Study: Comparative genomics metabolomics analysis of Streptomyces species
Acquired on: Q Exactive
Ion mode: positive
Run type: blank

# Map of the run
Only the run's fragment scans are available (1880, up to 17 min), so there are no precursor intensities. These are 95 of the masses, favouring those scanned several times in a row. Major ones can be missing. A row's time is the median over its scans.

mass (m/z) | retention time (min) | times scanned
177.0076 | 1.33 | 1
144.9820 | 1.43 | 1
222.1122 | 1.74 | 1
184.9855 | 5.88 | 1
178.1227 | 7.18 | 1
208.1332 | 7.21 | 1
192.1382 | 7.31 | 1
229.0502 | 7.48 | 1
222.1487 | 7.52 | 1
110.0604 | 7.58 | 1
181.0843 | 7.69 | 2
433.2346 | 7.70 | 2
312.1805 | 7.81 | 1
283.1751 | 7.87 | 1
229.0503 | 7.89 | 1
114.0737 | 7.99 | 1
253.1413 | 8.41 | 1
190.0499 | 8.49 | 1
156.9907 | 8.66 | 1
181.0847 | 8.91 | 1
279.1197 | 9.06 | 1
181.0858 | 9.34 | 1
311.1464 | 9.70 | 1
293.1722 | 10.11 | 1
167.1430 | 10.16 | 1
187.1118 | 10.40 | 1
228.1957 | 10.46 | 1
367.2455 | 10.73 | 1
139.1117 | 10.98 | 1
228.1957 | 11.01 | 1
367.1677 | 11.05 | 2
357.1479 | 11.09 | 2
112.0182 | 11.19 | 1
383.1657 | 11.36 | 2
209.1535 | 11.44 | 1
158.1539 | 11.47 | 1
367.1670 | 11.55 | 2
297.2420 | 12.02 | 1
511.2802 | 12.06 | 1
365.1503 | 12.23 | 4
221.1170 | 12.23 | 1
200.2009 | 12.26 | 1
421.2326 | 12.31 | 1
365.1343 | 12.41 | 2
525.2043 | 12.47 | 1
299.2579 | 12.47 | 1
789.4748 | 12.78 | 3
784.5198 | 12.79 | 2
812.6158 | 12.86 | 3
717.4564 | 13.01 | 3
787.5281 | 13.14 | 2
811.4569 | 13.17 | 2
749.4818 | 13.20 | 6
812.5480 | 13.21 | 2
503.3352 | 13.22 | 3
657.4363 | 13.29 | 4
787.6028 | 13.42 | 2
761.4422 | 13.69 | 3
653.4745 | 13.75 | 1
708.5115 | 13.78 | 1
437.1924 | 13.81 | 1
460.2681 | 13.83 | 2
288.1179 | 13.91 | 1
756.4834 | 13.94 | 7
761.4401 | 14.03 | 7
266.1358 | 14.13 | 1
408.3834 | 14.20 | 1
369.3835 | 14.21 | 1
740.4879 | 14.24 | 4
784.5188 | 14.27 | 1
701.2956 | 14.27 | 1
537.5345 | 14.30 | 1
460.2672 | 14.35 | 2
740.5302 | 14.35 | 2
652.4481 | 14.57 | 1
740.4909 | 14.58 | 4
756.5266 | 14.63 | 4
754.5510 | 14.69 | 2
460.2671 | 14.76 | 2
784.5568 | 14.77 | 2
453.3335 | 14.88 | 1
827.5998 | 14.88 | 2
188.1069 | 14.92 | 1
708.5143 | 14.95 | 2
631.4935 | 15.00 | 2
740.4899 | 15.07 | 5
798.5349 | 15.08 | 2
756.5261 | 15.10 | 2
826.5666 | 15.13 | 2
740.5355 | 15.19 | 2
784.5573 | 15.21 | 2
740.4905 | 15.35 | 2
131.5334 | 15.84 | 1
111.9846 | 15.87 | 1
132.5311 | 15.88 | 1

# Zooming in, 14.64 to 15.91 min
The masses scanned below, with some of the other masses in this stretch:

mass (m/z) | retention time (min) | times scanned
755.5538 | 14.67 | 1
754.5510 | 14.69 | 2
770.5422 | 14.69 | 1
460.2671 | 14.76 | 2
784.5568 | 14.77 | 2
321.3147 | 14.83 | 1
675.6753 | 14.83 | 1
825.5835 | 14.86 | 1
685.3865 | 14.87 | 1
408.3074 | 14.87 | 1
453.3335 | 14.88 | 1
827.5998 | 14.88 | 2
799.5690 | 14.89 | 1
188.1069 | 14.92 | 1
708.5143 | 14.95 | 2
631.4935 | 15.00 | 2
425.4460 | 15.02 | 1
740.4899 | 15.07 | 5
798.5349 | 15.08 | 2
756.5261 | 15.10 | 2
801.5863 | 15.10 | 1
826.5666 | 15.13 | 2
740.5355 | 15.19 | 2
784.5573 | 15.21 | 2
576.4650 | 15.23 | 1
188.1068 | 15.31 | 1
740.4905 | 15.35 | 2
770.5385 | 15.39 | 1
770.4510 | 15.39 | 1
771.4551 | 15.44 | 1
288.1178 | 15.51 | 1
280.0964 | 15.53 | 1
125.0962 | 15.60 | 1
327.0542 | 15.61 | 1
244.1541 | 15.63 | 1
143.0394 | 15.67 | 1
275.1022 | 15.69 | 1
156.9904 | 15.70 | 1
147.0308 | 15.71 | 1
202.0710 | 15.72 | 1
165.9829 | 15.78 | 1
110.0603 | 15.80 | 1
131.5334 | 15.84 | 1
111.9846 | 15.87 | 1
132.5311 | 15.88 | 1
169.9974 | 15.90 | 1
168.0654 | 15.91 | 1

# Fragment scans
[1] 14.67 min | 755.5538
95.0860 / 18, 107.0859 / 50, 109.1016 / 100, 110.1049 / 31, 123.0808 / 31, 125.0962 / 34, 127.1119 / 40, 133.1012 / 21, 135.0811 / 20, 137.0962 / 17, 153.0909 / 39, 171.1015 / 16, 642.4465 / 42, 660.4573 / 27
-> Low-mass fragments fit 137.0962 C9H13O+, 135.0811 C9H11O+, 133.1012 C10H13+, 127.1119 C8H15O+, 125.0962 C8H13O+, 123.0808 C8H11O+, 109.1016 C8H13+, 107.0859 C8H11+, 95.0860 C7H11+. No formula scored well. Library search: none.

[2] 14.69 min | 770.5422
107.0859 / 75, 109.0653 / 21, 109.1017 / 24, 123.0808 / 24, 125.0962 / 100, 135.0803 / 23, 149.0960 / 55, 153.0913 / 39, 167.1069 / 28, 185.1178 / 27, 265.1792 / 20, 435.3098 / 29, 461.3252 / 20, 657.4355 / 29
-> Ion C42H76NO11+, likely [M+NH4]+ of C42H72O11; structure open.
Assigned peaks:
  107.0859: C8H11+
  109.0653: C7H9O+
  109.1017: C8H13+
  123.0808: C8H11O+
  125.0962: C8H13O+
  135.0803: C9H11O+
  149.0960: C10H13O+
  153.0913: C9H13O2+
  167.1069: C10H15O2+
  185.1178: C10H17O3+
  657.4355: C39H61O8+

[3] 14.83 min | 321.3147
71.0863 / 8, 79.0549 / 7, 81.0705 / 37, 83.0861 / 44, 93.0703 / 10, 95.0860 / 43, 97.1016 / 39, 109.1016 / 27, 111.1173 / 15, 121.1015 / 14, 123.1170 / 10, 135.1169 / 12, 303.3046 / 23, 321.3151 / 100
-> Composition C22H41O+; not identified further. Class: Fatty Acyls. Possibly formed in the source.
Assigned peaks:
  71.0863: C5H11+
  79.0549: C6H7+
  81.0705: C6H9+
  83.0861: C6H11+
  93.0703: C7H9+
  95.0860: C7H11+
  97.1016: C7H13+
  109.1016: C8H13+
  111.1173: C8H15+
  121.1015: C9H13+
  123.1170: C9H15+ (C13H26O lost)
  135.1169: C10H15+ (C12H26O lost)
  303.3046: C22H39+ (H2O lost)
  321.3151: C22H41O+ (precursor)

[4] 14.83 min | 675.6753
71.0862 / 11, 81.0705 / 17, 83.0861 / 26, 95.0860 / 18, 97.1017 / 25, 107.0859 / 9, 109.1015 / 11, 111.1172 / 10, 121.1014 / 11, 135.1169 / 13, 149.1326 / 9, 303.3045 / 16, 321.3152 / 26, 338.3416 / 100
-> Composition C44H87N2O2+; not identified further. Class: Fatty Acyls.
Assigned peaks:
  71.0862: C5H11+
  81.0705: C6H9+
  83.0861: C6H11+
  95.0860: C7H11+
  97.1017: C7H13+
  107.0859: C8H11+
  109.1015: C8H13+
  111.1172: C8H15+
  121.1014: C9H13+
  135.1169: C10H15+
  149.1326: C11H17+
  303.3045: C22H39+
  321.3152: C22H41O+
  338.3416: C22H44NO+

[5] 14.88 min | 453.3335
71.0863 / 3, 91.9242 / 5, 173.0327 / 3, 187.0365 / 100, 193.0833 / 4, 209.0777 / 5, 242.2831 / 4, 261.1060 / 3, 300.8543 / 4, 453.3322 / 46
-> Ion C28H46NaO3+, likely [M+Na]+ of C28H46O3; structure open. This ion alone may not settle the call.
Assigned peaks:
  187.0365: C9H8NaO3+
  453.3322: C28H46NaO3+ (precursor)

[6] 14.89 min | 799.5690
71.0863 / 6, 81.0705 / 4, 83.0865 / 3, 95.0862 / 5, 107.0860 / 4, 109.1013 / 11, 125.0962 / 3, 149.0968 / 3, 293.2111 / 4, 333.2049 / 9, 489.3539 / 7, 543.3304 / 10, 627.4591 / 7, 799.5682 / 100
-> Low-mass fragments fit 149.0968 C10H13O+, 125.0962 C8H13O+, 109.1013 C8H13+, 107.0860 C8H11+, 95.0862 C7H11+, 81.0705 C6H9+. No formula scored well. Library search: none.

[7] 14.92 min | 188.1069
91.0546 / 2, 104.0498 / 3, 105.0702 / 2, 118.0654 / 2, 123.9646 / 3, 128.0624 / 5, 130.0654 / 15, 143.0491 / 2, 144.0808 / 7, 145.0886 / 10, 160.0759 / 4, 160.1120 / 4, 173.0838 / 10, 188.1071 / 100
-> Best ion formula, uncertain: C12H14NO+.
Assigned peaks:
  91.0546: C7H7+ (C5H7NO lost)
  104.0498: C7H6N+ (C5H8O lost)
  105.0702: C8H9+ (C4H5NO lost)
  118.0654: C8H8N+ (C4H6O lost)
  128.0624: C10H8+•
  130.0654: C9H8N+ (C3H6O lost)
  143.0491: C10H7O+ (C2H7N lost)
  144.0808: C10H10N+ (C2H4O lost)
  145.0886: C10H11N+•
  160.0759: C10H10NO+ (C2H4 lost)
  160.1120: C11H14N+ (CO lost)
  173.0838: C11H11NO+•
  188.1071: C12H14NO+ (precursor)

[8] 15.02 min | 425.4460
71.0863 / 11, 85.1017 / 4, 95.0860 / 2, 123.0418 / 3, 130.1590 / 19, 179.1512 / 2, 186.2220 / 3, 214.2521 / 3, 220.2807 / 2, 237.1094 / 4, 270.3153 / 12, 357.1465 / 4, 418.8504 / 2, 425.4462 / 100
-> Best ion formula, uncertain: C27H57N2O+.
Candidates for C27H56N2O [M+H]+, with the chance of each:
  1-octadecyl-3-octylurea, CCCCCCCCCCCCCCCCCCNC(=O)NCCCCCCCC: 16%
  hexacosylurea, CCCCCCCCCCCCCCCCCCCCCCCCCCNC(N)=O: 4%
  none of these: 80%
Assigned peaks:
  71.0863: C5H11+
  85.1017: C6H13+
  95.0860: C7H11+
  130.1590: C8H20N+
  186.2220: C12H28N+
  270.3153: C18H40N+ (C9H17NO lost)
  425.4462: C27H57N2O+ (precursor)

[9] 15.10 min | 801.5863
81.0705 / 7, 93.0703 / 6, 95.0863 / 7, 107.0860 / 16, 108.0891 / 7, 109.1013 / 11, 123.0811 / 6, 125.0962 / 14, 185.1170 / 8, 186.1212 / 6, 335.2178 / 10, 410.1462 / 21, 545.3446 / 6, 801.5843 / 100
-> Low-mass fragments fit 125.0962 C8H13O+, 123.0811 C8H11O+, 109.1013 C8H13+, 107.0860 C8H11+, 95.0863 C7H11+, 93.0703 C7H9+, 81.0705 C6H9+. No formula scored well. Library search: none.

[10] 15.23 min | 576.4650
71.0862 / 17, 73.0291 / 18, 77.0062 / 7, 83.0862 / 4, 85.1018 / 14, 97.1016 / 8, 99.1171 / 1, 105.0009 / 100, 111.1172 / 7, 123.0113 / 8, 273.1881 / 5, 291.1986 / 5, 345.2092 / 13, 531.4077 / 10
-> Composition C32H66NO5S+; not identified further. Class: Carboxylic acids and derivatives.
Assigned peaks:
  71.0862: C5H11+
  73.0291: C3H5O2+
  77.0062: C2H5OS+
  85.1018: C6H13+
  97.1016: C7H13+
  105.0009: C3H5O2S+
  111.1172: C8H15+
  123.0113: C3H7O3S+
  273.1881: C15H29O2S+
  531.4077: C30H59O5S+ (C2H7N lost)

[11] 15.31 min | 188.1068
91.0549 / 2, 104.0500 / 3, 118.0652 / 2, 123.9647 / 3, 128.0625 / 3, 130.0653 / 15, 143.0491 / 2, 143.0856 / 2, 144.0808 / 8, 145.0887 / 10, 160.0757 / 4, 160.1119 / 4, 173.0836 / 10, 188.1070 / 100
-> Composition C12H14NO+; not identified further.
Assigned peaks:
  91.0549: C7H7+ (C5H7NO lost)
  104.0500: C7H6N+ (C5H8O lost)
  118.0652: C8H8N+ (C4H6O lost)
  128.0625: C10H8+•
  130.0653: C9H8N+ (C3H6O lost)
  143.0491: C10H7O+ (C2H7N lost)
  143.0856: C11H11+ (CH3NO lost)
  144.0808: C10H10N+ (C2H4O lost)
  145.0887: C10H11N+•
  160.0757: C10H10NO+ (C2H4 lost)
  160.1119: C11H14N+ (CO lost)
  173.0836: C11H11NO+•
  188.1070: C12H14NO+ (precursor)

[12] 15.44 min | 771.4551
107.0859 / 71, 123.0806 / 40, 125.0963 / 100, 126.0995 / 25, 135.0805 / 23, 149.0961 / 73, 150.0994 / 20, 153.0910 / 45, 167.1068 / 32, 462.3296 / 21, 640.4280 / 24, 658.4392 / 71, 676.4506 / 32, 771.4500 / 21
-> Low-mass fragments fit 149.0961 C10H13O+, 135.0805 C9H11O+, 125.0963 C8H13O+, 123.0806 C8H11O+, 107.0859 C8H11+. No formula scored well. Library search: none.

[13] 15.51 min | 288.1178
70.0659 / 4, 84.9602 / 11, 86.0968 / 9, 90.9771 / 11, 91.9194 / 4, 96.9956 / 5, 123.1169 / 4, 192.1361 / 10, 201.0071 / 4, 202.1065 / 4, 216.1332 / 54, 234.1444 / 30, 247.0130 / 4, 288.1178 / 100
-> Low-mass fragments fit 86.0968 C5H12N+, 70.0659 C4H8N+. No formula scored well. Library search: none.

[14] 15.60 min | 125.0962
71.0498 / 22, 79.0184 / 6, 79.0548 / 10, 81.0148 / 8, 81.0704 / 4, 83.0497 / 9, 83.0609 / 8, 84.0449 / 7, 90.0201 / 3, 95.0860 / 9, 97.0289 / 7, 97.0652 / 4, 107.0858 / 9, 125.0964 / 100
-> Composition C8H13O+; not identified further.
Assigned peaks:
  71.0498: C4H7O+ (C4H6 lost)
  79.0548: C6H7+ (C2H6O lost)
  81.0704: C6H9+ (C2H4O lost)
  83.0497: C5H7O+ (C3H6 lost)
  95.0860: C7H11+ (CH2O lost)
  97.0652: C6H9O+ (C2H4 lost)
  107.0858: C8H11+ (H2O lost)
  125.0964: C8H13O+ (precursor)

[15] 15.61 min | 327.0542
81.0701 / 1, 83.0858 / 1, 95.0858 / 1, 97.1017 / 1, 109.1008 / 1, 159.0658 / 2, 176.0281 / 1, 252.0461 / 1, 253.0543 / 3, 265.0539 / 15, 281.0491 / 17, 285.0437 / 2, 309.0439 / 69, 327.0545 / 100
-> Best ion formula, uncertain: C15H11N4O3S+.
Assigned peaks:
  253.0543: C13H9N4S+ (C2H2O3 lost)
  281.0491: C14H9N4OS+ (CH2O2 lost)
  309.0439: C15H9N4O2S+ (H2O lost)
  327.0545: C15H11N4O3S+ (precursor)

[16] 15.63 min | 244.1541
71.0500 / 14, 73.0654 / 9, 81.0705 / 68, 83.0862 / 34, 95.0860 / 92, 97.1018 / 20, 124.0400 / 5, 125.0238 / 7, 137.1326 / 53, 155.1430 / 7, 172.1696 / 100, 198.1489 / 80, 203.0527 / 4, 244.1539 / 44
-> Composition C12H22NO4+; not identified further. Class: Carboxylic acids and derivatives.
Assigned peaks:
  71.0500: C4H7O+ (C8H15NO3 lost)
  73.0654: C4H9O+ (C8H13NO3 lost)
  81.0705: C6H9+ (C6H13NO4 lost)
  83.0862: C6H11+ (C6H11NO4 lost)
  95.0860: C7H11+ (C5H11NO4 lost)
  97.1018: C7H13+ (C5H9NO4 lost)
  124.0400: C6H6NO2+
  125.0238: C6H5O3+
  137.1326: C10H17+ (C2H5NO4 lost)
  155.1430: C10H19O+ (C2H3NO3 lost)
  172.1696: C10H22NO+ (C2O3 lost)
  198.1489: C11H20NO2+ (CH2O2 lost)
  244.1539: C12H22NO4+ (precursor)

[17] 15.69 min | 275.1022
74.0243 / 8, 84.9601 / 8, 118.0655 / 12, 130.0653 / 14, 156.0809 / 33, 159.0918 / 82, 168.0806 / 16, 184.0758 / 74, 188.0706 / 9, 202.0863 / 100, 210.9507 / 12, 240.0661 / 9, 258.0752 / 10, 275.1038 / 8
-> Level 4: C14H14N2O4 | [M+H]+.
Assigned peaks:
  74.0243: C2H4NO2+
  118.0655: C8H8N+ (C6H7NO4 lost)
  130.0653: C9H8N+ (C5H7NO4 lost)
  156.0809: C11H10N+ (C3H5NO4 lost)
  159.0918: C10H11N2+ (C4H4O4 lost)
  168.0806: C12H10N+ (C2H5NO4 lost)
  184.0758: C12H10NO+ (C2H5NO3 lost)
  188.0706: C11H10NO2+ (C3H5NO2 lost)
  202.0863: C12H12NO2+ (C2H3NO2 lost)
  240.0661: C14H10NO3+ (H2O + NH3 lost)
  275.1038: C14H15N2O4+ (precursor)

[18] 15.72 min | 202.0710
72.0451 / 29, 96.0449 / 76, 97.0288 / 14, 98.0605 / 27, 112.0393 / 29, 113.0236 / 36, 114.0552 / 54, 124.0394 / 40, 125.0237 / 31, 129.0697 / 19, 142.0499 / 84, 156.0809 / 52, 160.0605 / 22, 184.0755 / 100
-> Neutral losses: C2H2O to 160.0605, C2H4O2 to 142.0499. Low-mass fragments fit 142.0499 C6H8NO3+, 125.0237 C6H5O3+, 124.0394 C6H6NO2+, 114.0552 C5H8NO2+, 113.0236 C5H5O3+, 112.0393 C5H6NO2+, 98.0605 C5H8NO+, 97.0288 C5H5O2+, 96.0449 C5H6NO+, 72.0451 C3H6NO+. No formula scored well. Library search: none.

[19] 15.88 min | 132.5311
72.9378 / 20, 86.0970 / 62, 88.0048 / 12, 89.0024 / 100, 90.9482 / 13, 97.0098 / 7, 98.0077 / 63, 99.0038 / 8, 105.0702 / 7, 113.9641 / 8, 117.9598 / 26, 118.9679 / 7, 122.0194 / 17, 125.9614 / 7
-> No formula scored well. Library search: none.

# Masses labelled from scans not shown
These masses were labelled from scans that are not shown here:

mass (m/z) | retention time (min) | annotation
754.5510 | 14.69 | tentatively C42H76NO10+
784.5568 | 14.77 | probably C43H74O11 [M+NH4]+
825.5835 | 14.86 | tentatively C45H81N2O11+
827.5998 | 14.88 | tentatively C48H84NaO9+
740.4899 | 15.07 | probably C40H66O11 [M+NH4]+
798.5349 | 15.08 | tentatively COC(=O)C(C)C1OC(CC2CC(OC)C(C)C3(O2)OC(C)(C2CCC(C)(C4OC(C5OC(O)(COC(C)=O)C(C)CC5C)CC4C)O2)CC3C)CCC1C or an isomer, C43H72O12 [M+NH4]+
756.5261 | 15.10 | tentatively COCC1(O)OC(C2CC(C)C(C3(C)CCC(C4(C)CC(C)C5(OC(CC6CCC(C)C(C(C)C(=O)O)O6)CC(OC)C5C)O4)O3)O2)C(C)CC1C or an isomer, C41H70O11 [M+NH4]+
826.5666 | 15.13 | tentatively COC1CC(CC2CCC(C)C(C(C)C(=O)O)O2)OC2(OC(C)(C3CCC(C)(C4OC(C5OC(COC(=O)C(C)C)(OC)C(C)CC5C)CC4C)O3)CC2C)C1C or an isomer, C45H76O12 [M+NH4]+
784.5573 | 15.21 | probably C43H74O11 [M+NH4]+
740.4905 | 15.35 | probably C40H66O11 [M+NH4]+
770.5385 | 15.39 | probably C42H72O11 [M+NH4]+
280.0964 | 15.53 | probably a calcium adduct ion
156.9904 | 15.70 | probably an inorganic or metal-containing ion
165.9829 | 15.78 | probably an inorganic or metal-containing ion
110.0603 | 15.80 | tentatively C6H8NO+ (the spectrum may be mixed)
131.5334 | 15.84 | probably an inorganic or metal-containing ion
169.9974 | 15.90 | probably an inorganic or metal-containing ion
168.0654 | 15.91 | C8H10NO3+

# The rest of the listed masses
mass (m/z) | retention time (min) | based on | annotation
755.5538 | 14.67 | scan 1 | unknown
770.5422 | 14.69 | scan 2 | probably C42H72O11 [M+NH4]+
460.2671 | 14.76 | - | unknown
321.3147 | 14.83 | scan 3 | C22H41O+
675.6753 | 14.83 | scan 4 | C44H87N2O2+
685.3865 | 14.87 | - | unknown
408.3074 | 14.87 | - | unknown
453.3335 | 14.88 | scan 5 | probably C28H46O3 [M+Na]+
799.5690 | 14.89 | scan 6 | unknown
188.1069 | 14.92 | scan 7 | tentatively C12H14NO+
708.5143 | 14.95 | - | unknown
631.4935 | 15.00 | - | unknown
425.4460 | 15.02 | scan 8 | tentatively C27H57N2O+
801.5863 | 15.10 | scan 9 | unknown
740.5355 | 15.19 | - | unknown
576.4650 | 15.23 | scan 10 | C32H66NO5S+
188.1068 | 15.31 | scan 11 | C12H14NO+
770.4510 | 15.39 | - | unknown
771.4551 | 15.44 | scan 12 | unknown
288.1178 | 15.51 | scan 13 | unknown
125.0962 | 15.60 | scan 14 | C8H13O+
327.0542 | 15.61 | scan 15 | tentatively C15H11N4O3S+
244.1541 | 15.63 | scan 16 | C12H22NO4+
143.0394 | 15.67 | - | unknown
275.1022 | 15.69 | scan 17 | probably C14H14N2O4 [M+H]+
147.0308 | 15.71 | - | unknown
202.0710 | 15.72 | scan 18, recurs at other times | unknown (perhaps background, or a peak's tail)
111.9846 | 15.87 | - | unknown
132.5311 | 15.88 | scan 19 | unknown